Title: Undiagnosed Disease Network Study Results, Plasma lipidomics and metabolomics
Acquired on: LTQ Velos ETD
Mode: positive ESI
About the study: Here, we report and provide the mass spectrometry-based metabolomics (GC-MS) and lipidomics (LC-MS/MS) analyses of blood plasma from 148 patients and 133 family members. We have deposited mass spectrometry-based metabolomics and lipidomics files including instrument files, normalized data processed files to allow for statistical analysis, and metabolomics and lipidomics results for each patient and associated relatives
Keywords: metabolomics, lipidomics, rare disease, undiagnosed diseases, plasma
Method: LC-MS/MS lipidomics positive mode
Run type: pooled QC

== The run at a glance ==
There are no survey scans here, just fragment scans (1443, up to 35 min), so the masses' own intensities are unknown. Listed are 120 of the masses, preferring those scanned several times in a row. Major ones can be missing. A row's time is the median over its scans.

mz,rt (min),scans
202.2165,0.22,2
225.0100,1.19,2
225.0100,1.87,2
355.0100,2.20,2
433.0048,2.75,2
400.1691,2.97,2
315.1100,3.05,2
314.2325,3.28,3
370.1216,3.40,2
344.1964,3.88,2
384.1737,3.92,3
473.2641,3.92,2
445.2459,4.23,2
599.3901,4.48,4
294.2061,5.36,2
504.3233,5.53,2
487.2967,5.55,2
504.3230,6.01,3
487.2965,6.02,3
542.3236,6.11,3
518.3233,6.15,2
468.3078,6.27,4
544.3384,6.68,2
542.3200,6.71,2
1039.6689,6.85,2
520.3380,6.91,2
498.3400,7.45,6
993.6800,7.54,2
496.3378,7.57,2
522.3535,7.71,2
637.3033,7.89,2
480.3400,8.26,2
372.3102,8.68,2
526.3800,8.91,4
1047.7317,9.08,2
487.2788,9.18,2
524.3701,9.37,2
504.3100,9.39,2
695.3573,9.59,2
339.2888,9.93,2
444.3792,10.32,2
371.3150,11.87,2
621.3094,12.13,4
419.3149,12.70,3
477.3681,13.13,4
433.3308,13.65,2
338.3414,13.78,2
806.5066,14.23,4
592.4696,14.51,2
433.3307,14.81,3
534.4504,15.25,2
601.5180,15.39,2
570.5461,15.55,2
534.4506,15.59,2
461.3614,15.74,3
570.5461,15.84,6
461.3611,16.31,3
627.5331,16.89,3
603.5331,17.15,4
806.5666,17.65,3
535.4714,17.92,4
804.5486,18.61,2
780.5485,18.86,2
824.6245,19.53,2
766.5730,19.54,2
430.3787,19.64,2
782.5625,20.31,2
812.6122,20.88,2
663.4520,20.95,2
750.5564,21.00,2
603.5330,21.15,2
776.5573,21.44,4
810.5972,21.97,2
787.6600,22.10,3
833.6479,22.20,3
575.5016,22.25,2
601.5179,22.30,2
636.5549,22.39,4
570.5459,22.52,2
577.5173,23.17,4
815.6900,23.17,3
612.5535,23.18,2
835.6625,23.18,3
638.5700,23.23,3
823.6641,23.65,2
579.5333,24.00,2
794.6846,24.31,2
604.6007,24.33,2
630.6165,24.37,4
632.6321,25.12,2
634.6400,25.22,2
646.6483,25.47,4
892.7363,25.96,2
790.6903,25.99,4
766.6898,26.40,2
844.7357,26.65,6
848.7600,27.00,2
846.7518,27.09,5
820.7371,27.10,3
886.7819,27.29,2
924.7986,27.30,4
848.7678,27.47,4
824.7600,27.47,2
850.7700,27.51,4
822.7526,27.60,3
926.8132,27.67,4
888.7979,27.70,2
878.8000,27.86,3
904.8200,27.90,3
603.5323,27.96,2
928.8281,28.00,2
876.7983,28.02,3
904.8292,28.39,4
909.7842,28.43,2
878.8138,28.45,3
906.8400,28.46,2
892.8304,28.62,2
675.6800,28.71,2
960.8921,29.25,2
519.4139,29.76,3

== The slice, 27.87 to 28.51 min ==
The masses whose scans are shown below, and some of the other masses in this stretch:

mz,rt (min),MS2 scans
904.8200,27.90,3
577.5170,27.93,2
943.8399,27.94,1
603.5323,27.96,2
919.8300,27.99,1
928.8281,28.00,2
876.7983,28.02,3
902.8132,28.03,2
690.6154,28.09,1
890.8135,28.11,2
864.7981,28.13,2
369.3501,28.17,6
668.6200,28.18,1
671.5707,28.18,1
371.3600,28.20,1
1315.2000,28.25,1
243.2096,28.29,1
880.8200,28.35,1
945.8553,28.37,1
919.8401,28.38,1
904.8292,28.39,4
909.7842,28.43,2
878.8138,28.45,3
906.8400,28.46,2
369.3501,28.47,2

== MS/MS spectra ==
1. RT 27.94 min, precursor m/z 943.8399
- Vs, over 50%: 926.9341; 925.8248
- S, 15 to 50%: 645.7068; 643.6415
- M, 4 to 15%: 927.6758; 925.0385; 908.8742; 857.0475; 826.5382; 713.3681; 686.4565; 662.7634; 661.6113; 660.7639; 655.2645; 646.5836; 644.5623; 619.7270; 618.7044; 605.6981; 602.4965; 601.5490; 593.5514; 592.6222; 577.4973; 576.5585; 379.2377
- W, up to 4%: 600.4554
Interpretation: Ion formula probably C59H111N2O6+. This ion alone may not settle the call.

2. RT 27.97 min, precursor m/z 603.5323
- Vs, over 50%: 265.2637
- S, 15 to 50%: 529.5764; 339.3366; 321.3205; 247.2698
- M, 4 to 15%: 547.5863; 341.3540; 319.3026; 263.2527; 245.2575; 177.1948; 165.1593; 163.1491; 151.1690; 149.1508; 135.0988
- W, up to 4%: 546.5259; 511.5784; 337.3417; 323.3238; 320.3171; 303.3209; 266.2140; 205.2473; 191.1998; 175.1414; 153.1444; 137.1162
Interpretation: Ion formula probably C39H71O4+. Some main peaks are unassigned, so the spectrum may be mixed.

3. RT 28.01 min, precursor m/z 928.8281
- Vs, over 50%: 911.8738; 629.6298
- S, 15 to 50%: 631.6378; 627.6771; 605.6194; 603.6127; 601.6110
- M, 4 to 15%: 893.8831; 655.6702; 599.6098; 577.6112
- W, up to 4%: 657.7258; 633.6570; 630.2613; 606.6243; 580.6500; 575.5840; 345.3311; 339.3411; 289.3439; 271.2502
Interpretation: Ion formula C59H110NO6+; adduct and structure open. A better scan would help confirm this.

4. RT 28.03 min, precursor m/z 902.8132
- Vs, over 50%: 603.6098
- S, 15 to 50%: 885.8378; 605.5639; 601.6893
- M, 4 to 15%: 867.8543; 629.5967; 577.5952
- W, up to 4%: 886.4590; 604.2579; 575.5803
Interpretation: C57H108NO6+; most likely C57H104O6 as [M+NH4]+. No structure assigned.

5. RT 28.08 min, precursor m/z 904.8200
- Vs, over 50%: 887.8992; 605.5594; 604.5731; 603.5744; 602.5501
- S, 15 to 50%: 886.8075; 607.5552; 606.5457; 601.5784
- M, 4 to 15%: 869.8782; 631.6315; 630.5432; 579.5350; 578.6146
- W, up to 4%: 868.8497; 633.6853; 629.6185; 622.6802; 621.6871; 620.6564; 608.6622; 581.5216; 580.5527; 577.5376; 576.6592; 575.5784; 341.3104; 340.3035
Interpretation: Ion formula probably C57H108NO6+. What was isolated is the M+2 isotope of that ion.

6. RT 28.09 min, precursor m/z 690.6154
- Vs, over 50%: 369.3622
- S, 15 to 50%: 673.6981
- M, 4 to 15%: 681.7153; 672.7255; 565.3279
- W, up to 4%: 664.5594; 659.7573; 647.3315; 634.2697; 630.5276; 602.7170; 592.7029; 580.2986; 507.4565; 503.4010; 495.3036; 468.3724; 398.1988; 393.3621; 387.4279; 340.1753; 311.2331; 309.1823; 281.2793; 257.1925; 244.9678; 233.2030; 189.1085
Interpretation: Ion formula probably C47H80NO2+. A better scan would help confirm this.

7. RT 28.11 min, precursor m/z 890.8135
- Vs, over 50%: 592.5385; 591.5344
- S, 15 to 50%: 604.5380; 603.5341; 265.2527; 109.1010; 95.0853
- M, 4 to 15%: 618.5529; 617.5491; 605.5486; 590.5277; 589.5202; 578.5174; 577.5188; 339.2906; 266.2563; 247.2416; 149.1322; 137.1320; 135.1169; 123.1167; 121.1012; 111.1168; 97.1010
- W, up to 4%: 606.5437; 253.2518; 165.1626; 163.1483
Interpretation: Level 3: TG 53:2 | C56H104O6 | [M+NH4]+.
Assigned peaks:
- 617.5491: C40H73O4+
- 605.5486: C39H73O4+
- 603.5341: C39H71O4+
- 591.5344: C38H71O4+
- 589.5202: C38H69O4+
- 578.5174: C36H68NO4+
- 577.5188: C37H69O4+
- 339.2906: C21H39O3+
- 265.2527: C18H33O+
- 247.2416: C18H31+
- 149.1322: C11H17+
- 137.1320: C10H17+
- 135.1169: C10H15+
- 123.1167: C9H15+
- 121.1012: C9H13+
- 111.1168: C8H15+
- 109.1010: C8H13+
- 97.1010: C7H13+
- 95.0853: C7H11+

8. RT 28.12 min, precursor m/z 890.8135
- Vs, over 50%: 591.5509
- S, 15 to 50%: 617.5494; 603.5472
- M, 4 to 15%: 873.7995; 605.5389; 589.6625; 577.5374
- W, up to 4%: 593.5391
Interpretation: Ion formula probably C56H108NO6+.

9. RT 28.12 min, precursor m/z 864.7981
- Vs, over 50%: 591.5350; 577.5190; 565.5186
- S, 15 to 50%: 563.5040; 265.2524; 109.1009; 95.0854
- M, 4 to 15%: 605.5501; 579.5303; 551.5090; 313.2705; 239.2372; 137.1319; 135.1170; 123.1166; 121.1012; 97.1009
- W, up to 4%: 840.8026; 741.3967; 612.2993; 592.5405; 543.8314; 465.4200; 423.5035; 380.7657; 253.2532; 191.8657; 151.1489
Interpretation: Level 3: TG 51:1 | C54H102O6 | [M+NH4]+.
Assigned peaks:
- 605.5501: C39H73O4+
- 591.5350: C38H71O4+
- 577.5190: C37H69O4+
- 565.5186: C36H69O4+
- 563.5040: C36H67O4+
- 265.2524: C18H33O+
- 239.2372: C16H31O+
- 137.1319: C10H17+
- 135.1170: C10H15+
- 123.1166: C9H15+
- 121.1012: C9H13+
- 109.1009: C8H13+
- 97.1009: C7H13+
- 95.0854: C7H11+

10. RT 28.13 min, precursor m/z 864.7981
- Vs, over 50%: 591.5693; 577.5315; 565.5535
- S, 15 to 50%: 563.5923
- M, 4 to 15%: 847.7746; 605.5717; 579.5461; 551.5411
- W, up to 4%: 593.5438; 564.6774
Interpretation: Ion formula probably C54H106NO6+.
Assigned peaks:
- 847.7746: C54H103O6+
- 591.5693: C39H75O3+
- 565.5535: C37H73O3+
- 551.5411: C36H71O3+

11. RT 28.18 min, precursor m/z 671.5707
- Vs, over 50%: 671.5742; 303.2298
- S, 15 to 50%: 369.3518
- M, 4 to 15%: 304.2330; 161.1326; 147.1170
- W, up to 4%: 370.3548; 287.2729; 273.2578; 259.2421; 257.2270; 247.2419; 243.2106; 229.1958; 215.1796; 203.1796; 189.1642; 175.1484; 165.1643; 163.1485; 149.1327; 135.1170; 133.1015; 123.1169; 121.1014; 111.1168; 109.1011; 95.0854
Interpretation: Tentatively the lipid CE 18:2 (C45H76O2, [M+Na]+).
Assigned peaks:
- 671.5742: C45H76NaO2+ precursor
- 369.3518: C27H45+
- 303.2298: C18H32NaO2+
- 161.1326: C12H17+
- 147.1170: C11H15+

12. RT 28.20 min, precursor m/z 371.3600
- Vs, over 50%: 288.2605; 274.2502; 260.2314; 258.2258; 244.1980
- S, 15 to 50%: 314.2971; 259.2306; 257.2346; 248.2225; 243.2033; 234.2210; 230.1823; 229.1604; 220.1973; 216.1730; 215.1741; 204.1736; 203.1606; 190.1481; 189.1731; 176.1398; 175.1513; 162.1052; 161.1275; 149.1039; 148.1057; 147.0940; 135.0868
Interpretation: No confident match or formula.

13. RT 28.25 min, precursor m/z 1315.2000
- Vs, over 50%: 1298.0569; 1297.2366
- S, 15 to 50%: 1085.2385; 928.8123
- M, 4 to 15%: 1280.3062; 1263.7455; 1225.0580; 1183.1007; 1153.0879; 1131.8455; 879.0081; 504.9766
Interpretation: Ion formula C90H156NO4+; adduct and structure open. This ion alone may not settle the call.

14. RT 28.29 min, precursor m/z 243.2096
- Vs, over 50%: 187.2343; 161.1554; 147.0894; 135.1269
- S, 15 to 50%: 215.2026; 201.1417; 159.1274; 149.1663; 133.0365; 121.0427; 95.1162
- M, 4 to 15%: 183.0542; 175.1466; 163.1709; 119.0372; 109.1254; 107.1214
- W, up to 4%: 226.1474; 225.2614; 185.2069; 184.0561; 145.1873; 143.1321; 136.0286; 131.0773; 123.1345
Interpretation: Ion formula C18H27+; adduct and structure open. A better scan would help confirm this. Some main peaks are unassigned, so the spectrum may be mixed.

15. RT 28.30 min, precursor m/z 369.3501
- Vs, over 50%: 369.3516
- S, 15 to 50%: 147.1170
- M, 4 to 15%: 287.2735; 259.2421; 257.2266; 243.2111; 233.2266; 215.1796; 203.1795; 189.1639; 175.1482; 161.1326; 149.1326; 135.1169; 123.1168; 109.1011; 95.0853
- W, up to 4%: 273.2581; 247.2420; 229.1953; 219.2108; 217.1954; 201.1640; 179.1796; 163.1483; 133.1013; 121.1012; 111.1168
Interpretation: Ion formula C27H45+; adduct and structure open. Likely class: Steroids and steroid derivatives.
Assigned peaks:
- 369.3516: C27H45+ precursor
- 287.2735: C21H35+
- 273.2581: C20H33+
- 259.2421: C19H31+
- 257.2266: C19H29+
- 247.2420: C18H31+
- 243.2111: C18H27+
- 233.2266: C17H29+
- 229.1953: C17H25+
- 219.2108: C16H27+
- 217.1954: C16H25+
- 215.1796: C16H23+
- 203.1795: C15H23+
- 201.1640: C15H21+
- 189.1639: C14H21+
- 179.1796: C13H23+
- 175.1482: C13H19+
- 163.1483: C12H19+
- 161.1326: C12H17+
- 149.1326: C11H17+
- 147.1170: C11H15+
- 135.1169: C10H15+
- 133.1013: C10H13+
- 123.1168: C9H15+
- 121.1012: C9H13+
- 111.1168: C8H15+
- 109.1011: C8H13+
- 95.0853: C7H11+

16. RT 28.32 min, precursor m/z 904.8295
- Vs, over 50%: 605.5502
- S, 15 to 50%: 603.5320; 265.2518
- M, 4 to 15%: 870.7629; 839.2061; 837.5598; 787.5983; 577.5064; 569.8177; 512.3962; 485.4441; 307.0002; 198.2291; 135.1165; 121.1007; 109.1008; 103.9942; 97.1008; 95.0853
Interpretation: Lipid: TG 54:2 (C57H106O6, [M+NH4]+). Only the total of carbons and double bonds is known.
Assigned peaks:
- 605.5502: C39H73O4+
- 603.5320: C39H71O4+
- 512.3962: C29H54NO6+
- 265.2518: C18H33O+
- 135.1165: C10H15+
- 121.1007: C9H13+
- 109.1008: C8H13+
- 97.1008: C7H13+
- 95.0853: C7H11+

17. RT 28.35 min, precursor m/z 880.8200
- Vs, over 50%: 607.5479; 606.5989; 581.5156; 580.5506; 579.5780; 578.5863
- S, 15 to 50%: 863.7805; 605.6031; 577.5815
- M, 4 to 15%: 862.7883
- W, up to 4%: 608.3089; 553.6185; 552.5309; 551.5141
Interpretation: Ion formula probably C55H108NO6+. What was isolated is the M+2 isotope of that ion.

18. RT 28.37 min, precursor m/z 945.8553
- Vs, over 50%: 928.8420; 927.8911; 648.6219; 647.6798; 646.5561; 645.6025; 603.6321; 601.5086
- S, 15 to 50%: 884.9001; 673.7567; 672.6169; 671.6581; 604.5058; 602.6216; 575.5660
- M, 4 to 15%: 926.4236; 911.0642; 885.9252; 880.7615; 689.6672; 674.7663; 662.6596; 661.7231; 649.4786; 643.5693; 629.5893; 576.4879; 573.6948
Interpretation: Ion formula probably C59H113N2O6+. This ion alone may not settle the call.
Assigned peaks:
- 673.7567: C48H97+
- 661.7231: C46H93O+
- 647.6798: C43H87N2O+
- 646.5561: C41H74O5+•
- 645.6025: C39H81O6+
- 643.5693: C42H75O4+
- 629.5893: C42H77O3+
- 604.5058: C38H68O5+•
- 602.6216: C41H80NO+
- 601.5086: C38H67NO4+•
- 576.4879: C35H64N2O4+•

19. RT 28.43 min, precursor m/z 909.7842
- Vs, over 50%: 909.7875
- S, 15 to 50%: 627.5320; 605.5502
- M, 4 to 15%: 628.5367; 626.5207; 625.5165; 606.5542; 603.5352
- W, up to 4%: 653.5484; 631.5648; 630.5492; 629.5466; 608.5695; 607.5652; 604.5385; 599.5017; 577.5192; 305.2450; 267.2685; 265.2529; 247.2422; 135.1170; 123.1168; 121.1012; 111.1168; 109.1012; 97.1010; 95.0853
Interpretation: Elutes with scan 16, and together they fit one molecule, C57H106O6, as [M+NH4]+ there and [M+Na]+ here. The ion is then C57H106NaO6+.
Assigned peaks:
- 909.7875: C57H106NaO6+ precursor
- 653.5484: C41H74NaO4+
- 629.5466: C39H74NaO4+
- 625.5165: C39H70NaO4+
- 267.2685: C18H35O+
- 265.2529: C18H33O+
- 247.2422: C18H31+
- 135.1170: C10H15+
- 123.1168: C9H15+
- 121.1012: C9H13+
- 109.1012: C8H13+
- 97.1010: C7H13+
- 95.0853: C7H11+

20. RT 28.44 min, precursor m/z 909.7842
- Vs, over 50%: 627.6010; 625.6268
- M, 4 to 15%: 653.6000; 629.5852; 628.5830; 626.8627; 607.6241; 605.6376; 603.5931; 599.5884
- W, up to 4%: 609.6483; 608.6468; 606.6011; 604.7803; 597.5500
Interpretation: Elutes with scan 16, and the two masses fit one molecule, C57H106O6, as [M+NH4]+ there and [M+Na]+ here. So this ion is probably C57H106NaO6+.

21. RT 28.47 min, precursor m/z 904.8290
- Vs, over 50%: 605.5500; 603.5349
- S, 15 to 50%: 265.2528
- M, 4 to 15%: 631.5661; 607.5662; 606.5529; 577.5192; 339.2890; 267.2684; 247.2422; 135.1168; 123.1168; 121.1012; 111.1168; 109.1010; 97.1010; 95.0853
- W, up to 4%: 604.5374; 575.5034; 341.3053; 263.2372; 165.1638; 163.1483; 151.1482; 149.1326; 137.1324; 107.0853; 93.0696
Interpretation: triacylglycerol; TG 54:2; C57H106O6; [M+NH4]+.
Assigned peaks:
- 631.5661: C41H75O4+
- 607.5662: C39H75O4+
- 605.5500: C39H73O4+
- 603.5349: C39H71O4+
- 577.5192: C37H69O4+
- 339.2890: C21H39O3+
- 267.2684: C18H35O+
- 265.2528: C18H33O+
- 247.2422: C18H31+
- 135.1168: C10H15+
- 123.1168: C9H15+
- 121.1012: C9H13+
- 111.1168: C8H15+
- 109.1010: C8H13+
- 97.1010: C7H13+
- 95.0853: C7H11+

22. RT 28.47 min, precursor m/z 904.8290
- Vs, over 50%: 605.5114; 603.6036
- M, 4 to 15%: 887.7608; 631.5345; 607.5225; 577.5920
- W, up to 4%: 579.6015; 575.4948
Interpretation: C57H110NO6+; most likely C57H106O6 as [M+NH4]+. No structure assigned.
Assigned peaks:
- 605.5114: C38H69O5+
- 577.5920: C39H77O2+

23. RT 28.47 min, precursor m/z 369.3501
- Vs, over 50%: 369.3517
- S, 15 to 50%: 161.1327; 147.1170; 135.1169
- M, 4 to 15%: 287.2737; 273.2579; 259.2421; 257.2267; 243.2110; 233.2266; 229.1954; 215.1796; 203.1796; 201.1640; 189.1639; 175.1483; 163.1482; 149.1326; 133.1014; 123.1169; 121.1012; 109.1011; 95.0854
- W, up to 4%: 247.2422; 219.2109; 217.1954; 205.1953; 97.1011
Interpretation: Ion formula C27H45+; adduct and structure open. Likely class: Steroids and steroid derivatives.
Assigned peaks:
- 369.3517: C27H45+ precursor
- 287.2737: C21H35+
- 273.2579: C20H33+
- 259.2421: C19H31+
- 257.2267: C19H29+
- 247.2422: C18H31+
- 243.2110: C18H27+
- 233.2266: C17H29+
- 229.1954: C17H25+
- 219.2109: C16H27+
- 217.1954: C16H25+
- 215.1796: C16H23+
- 205.1953: C15H25+
- 203.1796: C15H23+
- 201.1640: C15H21+
- 189.1639: C14H21+
- 175.1483: C13H19+
- 163.1482: C12H19+
- 161.1327: C12H17+
- 149.1326: C11H17+
- 147.1170: C11H15+
- 135.1169: C10H15+
- 133.1014: C10H13+
- 123.1169: C9H15+
- 121.1012: C9H13+
- 109.1011: C8H13+
- 97.1011: C7H13+
- 95.0854: C7H11+

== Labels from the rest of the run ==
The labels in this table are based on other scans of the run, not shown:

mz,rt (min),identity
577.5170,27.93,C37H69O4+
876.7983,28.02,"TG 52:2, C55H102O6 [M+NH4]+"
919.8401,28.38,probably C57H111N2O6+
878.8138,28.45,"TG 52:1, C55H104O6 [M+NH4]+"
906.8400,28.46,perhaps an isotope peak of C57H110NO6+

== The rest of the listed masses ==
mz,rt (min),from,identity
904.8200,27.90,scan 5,perhaps an isotope peak of C57H108NO6+
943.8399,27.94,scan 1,tentatively C59H111N2O6+
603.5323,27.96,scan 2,tentatively C39H71O4+ (the spectrum may be mixed)
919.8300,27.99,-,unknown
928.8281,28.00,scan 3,probably C59H110NO6+
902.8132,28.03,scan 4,probably C57H104O6 [M+NH4]+
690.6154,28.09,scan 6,tentatively C47H80NO2+
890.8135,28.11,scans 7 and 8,"TG 53:2, C56H104O6 [M+NH4]+"
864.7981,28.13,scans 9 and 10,"TG 51:1, C54H102O6 [M+NH4]+"
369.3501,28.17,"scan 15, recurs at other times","C27H45+ (perhaps background, or a peak's tail)"
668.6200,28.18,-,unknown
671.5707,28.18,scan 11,"tentatively CE 18:2, C45H76O2 [M+Na]+"
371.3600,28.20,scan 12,unknown
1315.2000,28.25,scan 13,probably C90H156NO4+
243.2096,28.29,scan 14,probably C18H27+ (the spectrum may be mixed)
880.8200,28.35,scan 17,perhaps an isotope peak of C55H108NO6+
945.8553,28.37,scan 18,tentatively C59H113N2O6+
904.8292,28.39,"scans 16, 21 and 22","TG 54:2, C57H106O6 [M+NH4]+"
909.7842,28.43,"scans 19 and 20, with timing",probably [M+Na]+ of the molecule that gives 904.8292 (TG 54:2)
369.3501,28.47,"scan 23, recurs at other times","C27H45+ (perhaps background, or a peak's tail)"

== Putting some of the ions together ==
- At 28.39 min, 2 masses probably come from one molecule, TG 54:2 (C57H106O6): 904.8292 [M+NH4]+ and 909.7842 [M+Na]+.